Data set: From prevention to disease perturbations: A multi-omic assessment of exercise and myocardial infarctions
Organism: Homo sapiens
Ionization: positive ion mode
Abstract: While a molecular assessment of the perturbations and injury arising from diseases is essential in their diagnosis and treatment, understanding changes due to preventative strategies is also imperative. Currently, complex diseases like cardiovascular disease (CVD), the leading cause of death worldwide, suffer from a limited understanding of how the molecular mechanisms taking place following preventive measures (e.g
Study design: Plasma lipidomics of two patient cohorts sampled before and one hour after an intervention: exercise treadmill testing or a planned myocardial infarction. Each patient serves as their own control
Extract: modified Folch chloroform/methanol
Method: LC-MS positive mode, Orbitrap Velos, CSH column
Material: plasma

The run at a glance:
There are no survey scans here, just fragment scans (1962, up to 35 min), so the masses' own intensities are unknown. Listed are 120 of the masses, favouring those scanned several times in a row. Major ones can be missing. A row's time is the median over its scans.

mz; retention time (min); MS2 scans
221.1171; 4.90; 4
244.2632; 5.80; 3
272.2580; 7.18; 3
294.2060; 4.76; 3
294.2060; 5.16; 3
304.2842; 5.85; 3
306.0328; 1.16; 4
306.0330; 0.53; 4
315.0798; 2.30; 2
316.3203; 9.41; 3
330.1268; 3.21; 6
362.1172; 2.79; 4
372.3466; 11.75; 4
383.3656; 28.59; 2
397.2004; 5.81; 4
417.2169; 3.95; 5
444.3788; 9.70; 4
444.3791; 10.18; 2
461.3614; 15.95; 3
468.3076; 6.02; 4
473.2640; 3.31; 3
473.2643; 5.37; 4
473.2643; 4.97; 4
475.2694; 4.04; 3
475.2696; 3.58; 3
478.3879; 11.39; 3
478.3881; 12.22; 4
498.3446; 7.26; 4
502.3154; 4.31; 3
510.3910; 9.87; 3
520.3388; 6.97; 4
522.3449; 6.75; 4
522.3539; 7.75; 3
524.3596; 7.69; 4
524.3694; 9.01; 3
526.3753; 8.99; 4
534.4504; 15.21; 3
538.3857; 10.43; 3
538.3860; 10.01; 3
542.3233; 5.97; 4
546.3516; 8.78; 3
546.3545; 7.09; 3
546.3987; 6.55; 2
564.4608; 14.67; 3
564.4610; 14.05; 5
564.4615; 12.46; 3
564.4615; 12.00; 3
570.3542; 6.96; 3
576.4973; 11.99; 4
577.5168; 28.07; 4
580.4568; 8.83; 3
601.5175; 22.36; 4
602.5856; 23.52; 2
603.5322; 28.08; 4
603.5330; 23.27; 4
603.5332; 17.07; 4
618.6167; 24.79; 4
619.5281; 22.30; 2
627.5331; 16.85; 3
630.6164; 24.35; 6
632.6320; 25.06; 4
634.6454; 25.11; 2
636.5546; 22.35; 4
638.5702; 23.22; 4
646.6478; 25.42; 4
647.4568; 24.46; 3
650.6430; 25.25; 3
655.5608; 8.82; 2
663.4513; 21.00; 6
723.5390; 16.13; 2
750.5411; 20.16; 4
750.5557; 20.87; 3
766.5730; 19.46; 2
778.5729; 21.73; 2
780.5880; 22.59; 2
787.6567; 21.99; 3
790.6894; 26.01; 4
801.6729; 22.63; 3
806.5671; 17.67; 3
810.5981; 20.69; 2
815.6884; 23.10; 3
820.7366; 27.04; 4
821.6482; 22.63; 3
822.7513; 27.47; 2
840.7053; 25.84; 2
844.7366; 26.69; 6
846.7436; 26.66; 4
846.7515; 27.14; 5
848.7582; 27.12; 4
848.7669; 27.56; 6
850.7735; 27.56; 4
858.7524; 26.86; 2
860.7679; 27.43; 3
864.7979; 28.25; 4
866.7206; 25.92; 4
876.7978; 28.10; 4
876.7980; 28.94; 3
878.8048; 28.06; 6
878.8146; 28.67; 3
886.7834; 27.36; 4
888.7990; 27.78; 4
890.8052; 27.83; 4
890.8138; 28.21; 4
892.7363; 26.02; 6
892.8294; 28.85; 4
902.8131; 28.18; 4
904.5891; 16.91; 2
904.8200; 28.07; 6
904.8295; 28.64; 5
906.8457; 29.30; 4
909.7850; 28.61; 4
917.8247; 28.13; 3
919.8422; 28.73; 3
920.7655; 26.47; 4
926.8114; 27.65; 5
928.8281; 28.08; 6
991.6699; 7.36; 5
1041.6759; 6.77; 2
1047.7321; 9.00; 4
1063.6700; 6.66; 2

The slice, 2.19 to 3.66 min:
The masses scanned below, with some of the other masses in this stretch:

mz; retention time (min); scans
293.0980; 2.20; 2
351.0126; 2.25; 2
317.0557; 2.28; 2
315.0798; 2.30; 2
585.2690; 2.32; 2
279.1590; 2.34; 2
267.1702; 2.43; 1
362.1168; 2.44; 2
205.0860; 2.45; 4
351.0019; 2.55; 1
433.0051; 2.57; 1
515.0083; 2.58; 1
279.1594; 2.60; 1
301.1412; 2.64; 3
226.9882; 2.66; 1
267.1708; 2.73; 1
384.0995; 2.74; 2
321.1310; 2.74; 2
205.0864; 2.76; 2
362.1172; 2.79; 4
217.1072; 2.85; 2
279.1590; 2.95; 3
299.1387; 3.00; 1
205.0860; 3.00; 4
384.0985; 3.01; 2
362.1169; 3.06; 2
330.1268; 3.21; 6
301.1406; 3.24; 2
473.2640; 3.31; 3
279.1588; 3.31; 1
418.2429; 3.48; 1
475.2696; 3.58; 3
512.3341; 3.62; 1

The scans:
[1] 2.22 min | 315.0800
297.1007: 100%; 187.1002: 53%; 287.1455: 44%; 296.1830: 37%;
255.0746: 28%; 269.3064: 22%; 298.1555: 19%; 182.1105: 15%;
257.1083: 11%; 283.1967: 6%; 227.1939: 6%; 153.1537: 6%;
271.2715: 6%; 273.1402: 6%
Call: Best ion formula, uncertain: C10H16N2NaO8+. Another ion of the same compound would help confirm this. Some main peaks are unassigned, so the spectrum may be mixed.

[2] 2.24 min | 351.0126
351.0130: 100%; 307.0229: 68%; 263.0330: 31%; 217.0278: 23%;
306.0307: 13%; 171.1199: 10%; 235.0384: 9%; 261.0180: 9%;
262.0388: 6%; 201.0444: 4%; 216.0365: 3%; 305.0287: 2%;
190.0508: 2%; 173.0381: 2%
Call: Probably not a sample metabolite as such: iron adduct ion, FeC12H16O7Na+.

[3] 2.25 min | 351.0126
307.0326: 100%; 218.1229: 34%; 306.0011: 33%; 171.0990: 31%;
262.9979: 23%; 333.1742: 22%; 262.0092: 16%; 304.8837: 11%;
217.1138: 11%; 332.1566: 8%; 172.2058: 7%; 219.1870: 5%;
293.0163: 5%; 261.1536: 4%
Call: Probably not a sample metabolite as such: iron adduct ion, FeC12H16O7Na+. A better scan would help confirm this.

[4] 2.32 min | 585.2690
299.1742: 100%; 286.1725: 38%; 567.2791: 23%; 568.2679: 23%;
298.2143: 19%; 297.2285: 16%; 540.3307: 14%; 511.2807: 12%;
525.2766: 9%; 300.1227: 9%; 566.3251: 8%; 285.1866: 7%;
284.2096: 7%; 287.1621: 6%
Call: Best ion formula, uncertain: C33H37N4O6+. A better scan would help confirm this.

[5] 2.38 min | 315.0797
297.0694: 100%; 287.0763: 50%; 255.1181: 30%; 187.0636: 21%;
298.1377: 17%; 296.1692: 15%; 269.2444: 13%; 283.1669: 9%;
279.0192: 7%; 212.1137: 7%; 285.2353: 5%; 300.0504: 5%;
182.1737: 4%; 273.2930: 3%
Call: Ion formula C10H16N2NaO8+; adduct and structure open. Another ion of the same compound would help confirm this.

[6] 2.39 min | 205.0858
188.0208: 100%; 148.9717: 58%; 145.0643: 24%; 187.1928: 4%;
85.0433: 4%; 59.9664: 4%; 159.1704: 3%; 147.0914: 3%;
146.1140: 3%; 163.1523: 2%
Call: Best ion formula, uncertain: C12H13O3+. A better scan would help confirm this. Some main peaks are unassigned, so the spectrum may be mixed.

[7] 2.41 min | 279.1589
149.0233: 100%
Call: C16H23O4+; most likely C16H22O4 as [M+H]+. No structure assigned. Likely class: Benzene and substituted derivatives.
Possible structures for C16H22O4 [M+H]+ (probability): Dibutyl phthalate, CCCCOC(=O)c1ccccc1C(=O)OCCCC 0.27 | Diisobutyl phthalate, CC(C)COC(=O)c1ccccc1C(=O)OCC(C)C 0.05 | Octyl hydrogen phthalate, CCCCCCCCOC(=O)c1ccccc1C(=O)O 0.05 | not listed 0.63

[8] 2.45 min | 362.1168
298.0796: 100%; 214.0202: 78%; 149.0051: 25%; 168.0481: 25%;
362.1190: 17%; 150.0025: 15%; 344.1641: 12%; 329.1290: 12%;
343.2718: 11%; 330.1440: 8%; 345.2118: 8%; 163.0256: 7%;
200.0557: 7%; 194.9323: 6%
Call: Ion formula C17H20N3O4S+; adduct and structure open. A better scan would help confirm this.

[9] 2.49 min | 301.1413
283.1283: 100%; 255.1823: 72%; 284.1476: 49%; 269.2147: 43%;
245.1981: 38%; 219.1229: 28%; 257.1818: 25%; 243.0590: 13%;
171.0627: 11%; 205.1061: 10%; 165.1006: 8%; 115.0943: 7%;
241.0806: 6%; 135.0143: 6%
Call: Best ion formula, uncertain: C16H22NaO4+. Another ion of the same compound would help confirm this.

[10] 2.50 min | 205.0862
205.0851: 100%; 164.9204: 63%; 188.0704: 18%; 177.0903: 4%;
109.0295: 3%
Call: Likely inorganic or metal-containing ion. A better scan would help confirm this.

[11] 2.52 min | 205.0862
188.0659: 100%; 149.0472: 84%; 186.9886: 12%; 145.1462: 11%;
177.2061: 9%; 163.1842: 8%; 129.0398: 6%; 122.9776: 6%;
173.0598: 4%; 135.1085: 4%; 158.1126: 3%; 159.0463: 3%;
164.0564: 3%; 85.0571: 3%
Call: Best ion formula, uncertain: C12H13O3+. A better scan would help confirm this. Some main peaks are unassigned, so the spectrum may be mixed.

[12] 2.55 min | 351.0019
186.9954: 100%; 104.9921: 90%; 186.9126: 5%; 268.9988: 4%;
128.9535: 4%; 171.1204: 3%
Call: Probably not a sample metabolite as such: salt cluster ion, C8H12O8Na5+.

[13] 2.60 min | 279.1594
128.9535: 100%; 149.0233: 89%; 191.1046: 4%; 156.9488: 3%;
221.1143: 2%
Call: Best ion formula, uncertain: C16H23O4+. A better scan would help confirm this.

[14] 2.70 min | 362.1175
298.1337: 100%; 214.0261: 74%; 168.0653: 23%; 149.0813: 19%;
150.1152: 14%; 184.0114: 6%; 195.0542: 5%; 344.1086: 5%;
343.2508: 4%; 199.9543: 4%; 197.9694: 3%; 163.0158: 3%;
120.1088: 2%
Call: Ion formula C17H20N3O4S+; adduct and structure open. Likely class: Benzimidazoles. A better scan would help confirm this.

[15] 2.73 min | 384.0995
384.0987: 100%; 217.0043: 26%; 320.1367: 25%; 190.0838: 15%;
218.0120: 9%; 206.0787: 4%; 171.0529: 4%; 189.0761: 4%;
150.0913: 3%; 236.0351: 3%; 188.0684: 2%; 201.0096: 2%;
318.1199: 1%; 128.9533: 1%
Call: [M+Na]+ of C17H19N3O4S, probably Omeprazole sulfone, COc1ccc2nc(S(=O)(=O)Cc3ncc(C)c(OC)c3C)[nH]c2c1. Likely class: Benzimidazoles.
Possible structures for C17H19N3O4S [M+Na]+ (probability): Omeprazole sulfone, COc1ccc2nc(S(=O)(=O)Cc3ncc(C)c(OC)c3C)[nH]c2c1 0.86 | 5-hydroxyomeprazole, COc1ccc2nc([S+]([O-])Cc3ncc(CO)c(OC)c3C)[nH]c2c1 0.05 | not listed 0.09

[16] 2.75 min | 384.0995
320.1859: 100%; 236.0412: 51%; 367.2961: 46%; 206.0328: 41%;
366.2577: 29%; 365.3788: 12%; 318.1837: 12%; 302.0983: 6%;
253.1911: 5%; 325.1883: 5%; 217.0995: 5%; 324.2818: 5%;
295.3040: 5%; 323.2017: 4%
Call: Ion formula C17H19N3NaO4S+; adduct and structure open. A better scan would help confirm this. Some main peaks are unassigned, so the spectrum may be mixed.

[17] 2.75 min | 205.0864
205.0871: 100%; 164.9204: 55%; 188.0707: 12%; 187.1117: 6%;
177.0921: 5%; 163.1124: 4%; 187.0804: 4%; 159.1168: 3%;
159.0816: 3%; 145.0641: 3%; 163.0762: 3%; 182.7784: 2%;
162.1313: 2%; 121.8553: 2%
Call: Best ion formula, uncertain: C12H13O3+. A better scan would help confirm this.

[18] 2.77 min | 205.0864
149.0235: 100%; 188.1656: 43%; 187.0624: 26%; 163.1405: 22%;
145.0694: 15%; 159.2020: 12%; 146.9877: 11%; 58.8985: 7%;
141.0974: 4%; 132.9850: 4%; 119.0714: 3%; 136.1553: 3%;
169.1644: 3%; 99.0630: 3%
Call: Best ion formula, uncertain: C12H13O3+. A better scan would help confirm this. Some main peaks are unassigned, so the spectrum may be mixed.

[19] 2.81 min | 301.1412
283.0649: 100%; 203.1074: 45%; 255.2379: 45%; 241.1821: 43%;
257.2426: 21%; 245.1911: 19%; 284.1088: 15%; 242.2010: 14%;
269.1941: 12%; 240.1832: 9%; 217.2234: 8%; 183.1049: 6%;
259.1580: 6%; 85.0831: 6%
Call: Best ion formula, uncertain: C16H22NaO4+. Another ion of the same compound would help confirm this. Some main peaks are unassigned, so the spectrum may be mixed.

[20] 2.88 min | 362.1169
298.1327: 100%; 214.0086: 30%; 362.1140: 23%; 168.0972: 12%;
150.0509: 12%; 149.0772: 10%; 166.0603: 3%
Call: Elutes with scan 15, and the two masses fit one molecule, C17H19N3O4S, as [M+Na]+ there and [M+H]+ here. So this ion is probably C17H20N3O4S+.

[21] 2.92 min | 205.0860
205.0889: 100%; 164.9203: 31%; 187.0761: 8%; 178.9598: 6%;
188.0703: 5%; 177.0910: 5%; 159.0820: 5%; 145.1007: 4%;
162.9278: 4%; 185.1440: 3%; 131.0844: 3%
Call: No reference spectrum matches. No confident formula. Neutral losses: H2O to 187.0761, CO to 177.0910, CH2O2 to 159.0820. Low-mass fragments fit 145.1007 C11H13+.

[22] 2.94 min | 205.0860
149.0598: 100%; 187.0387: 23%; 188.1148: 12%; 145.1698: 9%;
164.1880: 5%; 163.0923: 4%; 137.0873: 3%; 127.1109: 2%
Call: Best ion formula, uncertain: C12H13O3+. A better scan would help confirm this.

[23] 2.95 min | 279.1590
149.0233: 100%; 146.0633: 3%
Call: Best ion formula, uncertain: C16H23O4+. Likely class: Benzene and substituted derivatives.
Possible structures for C16H22O4 [M+H]+ (probability): Dibutyl phthalate, CCCCOC(=O)c1ccccc1C(=O)OCCCC 0.27 | not listed 0.73

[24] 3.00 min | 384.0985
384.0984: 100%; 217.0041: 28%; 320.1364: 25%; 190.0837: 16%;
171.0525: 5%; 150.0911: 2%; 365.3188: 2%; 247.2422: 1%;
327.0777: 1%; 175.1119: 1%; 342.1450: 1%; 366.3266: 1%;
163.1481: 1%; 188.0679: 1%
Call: [M+Na]+ of C17H19N3O4S, probably Omeprazole sulfone, COc1ccc2nc(S(=O)(=O)Cc3ncc(C)c(OC)c3C)[nH]c2c1. Likely class: Benzimidazoles.
Possible structures for C17H19N3O4S [M+Na]+ (probability): Omeprazole sulfone, COc1ccc2nc(S(=O)(=O)Cc3ncc(C)c(OC)c3C)[nH]c2c1 0.87 | 5-hydroxyomeprazole, COc1ccc2nc([S+]([O-])Cc3ncc(CO)c(OC)c3C)[nH]c2c1 0.05 | not listed 0.08

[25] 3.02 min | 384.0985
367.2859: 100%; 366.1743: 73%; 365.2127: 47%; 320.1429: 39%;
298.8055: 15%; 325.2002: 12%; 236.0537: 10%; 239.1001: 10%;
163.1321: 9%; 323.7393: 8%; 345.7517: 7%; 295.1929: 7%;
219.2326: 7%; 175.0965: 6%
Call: Ion formula C17H19N3NaO4S+; adduct and structure open. A better scan would help confirm this. Some main peaks are unassigned, so the spectrum may be mixed.

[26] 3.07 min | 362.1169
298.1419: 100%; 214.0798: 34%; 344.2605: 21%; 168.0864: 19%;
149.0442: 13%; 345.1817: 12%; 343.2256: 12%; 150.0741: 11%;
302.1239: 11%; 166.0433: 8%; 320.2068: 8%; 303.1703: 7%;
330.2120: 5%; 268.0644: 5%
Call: Appears at about the same time as scan 24, and together they fit one molecule, C17H19N3O4S, as [M+Na]+ there and [M+H]+ here. So this ion is probably C17H20N3O4S+.

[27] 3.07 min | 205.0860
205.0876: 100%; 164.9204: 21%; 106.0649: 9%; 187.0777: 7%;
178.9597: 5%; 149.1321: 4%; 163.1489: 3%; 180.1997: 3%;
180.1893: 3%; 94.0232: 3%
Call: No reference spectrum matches. No confident formula.

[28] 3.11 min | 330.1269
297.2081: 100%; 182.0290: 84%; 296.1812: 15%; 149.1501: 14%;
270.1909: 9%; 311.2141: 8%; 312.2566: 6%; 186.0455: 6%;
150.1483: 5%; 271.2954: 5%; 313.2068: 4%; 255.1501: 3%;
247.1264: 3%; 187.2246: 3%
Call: Ion formula C17H20N3O2S+; adduct and structure open. A better scan would help confirm this. Some main peaks are unassigned, so the spectrum may be mixed.

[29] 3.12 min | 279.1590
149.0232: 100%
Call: C16H23O4+; most likely C16H22O4 as [M+H]+. No structure assigned. Likely class: Benzene and substituted derivatives. A better scan would help confirm this.

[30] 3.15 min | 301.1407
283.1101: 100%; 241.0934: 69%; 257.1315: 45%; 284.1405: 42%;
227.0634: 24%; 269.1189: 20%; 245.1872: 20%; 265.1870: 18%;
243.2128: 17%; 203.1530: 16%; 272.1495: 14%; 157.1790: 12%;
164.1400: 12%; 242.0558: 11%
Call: Best ion formula, uncertain: C16H22NaO4+. Another ion of the same compound would help confirm this.

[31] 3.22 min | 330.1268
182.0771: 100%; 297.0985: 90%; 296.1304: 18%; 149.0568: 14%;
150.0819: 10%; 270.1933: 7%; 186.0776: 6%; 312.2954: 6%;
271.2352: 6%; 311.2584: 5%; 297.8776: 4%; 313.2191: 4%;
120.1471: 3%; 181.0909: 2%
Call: Ion formula C17H20N3O2S+; adduct and structure open. A better scan would help confirm this.

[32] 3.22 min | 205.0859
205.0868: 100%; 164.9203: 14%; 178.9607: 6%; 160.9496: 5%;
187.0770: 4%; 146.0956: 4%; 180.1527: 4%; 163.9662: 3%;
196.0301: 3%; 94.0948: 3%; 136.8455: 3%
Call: Best ion formula, uncertain: C12H13O3+. A better scan would help confirm this.

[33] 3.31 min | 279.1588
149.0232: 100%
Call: C16H23O4+; most likely C16H22O4 as [M+H]+. No structure assigned. Likely class: Benzene and substituted derivatives.
Possible structures for C16H22O4 [M+H]+ (probability): Dibutyl phthalate, CCCCOC(=O)c1ccccc1C(=O)OCCCC 0.27 | Diisobutyl phthalate, CC(C)COC(=O)c1ccccc1C(=O)OCC(C)C 0.07 | Octyl hydrogen phthalate, CCCCCCCCOC(=O)c1ccccc1C(=O)O 0.05 | not listed 0.61

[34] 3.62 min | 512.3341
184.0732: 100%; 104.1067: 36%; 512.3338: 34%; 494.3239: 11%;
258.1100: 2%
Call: A weak lead: LPC 16:0;O, C24H50NO8P, [M+H]+.

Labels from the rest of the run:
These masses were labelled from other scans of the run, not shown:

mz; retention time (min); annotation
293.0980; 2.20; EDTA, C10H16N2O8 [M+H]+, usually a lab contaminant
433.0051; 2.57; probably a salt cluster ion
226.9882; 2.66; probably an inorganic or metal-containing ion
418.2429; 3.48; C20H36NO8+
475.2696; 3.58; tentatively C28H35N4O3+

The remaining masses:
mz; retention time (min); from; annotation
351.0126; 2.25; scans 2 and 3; probably an iron adduct ion
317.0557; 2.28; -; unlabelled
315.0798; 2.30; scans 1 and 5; tentatively C10H16N2NaO8+ (the spectrum may be mixed)
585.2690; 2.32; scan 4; tentatively C33H37N4O6+
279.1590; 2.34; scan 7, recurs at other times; probably C16H22O4 [M+H]+ (perhaps background, or a peak's tail)
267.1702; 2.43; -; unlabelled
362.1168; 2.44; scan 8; probably C17H20N3O4S+
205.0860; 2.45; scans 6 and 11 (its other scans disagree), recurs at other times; tentatively C12H13O3+ (the spectrum may be mixed) (perhaps background, or a peak's tail)
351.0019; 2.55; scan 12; probably a salt cluster ion
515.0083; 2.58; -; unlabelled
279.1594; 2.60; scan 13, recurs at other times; tentatively C16H23O4+ (perhaps background, or a peak's tail)
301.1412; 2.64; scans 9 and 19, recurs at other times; tentatively C16H22NaO4+ (perhaps background, or a peak's tail)
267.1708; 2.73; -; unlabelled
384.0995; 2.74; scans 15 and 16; likely Omeprazole sulfone, C17H19N3O4S [M+Na]+
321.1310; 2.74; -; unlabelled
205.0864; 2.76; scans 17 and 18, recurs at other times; tentatively C12H13O3+ (perhaps background, or a peak's tail)
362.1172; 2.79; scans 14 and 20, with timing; probably [M+H]+ of the molecule that gives 384.0995 (likely Omeprazole sulfone)
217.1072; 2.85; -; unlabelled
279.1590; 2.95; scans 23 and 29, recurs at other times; probably C16H22O4 [M+H]+ (perhaps background, or a peak's tail)
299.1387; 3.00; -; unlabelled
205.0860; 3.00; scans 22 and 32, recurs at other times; tentatively C12H13O3+ (perhaps background, or a peak's tail)
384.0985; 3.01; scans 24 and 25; likely Omeprazole sulfone, C17H19N3O4S [M+Na]+
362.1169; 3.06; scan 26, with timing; probably [M+H]+ of the molecule that gives 384.0985 (likely Omeprazole sulfone)
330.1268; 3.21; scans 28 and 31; probably C17H20N3O2S+ (the spectrum may be mixed)
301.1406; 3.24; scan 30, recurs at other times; tentatively C16H22NaO4+ (perhaps background, or a peak's tail)
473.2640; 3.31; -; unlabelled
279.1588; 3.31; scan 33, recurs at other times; probably C16H22O4 [M+H]+ (perhaps background, or a peak's tail)
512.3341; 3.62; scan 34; tentatively LPC 16:0;O, C24H50NO8P [M+H]+

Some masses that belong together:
- At 2.74 min, 2 masses probably come from one molecule, likely Omeprazole sulfone (C17H19N3O4S): 384.0995 [M+Na]+ and 362.1172 [M+H]+.
- At 3.01 min, 2 masses probably come from one molecule, likely Omeprazole sulfone (C17H19N3O4S): 384.0985 [M+Na]+ and 362.1169 [M+H]+.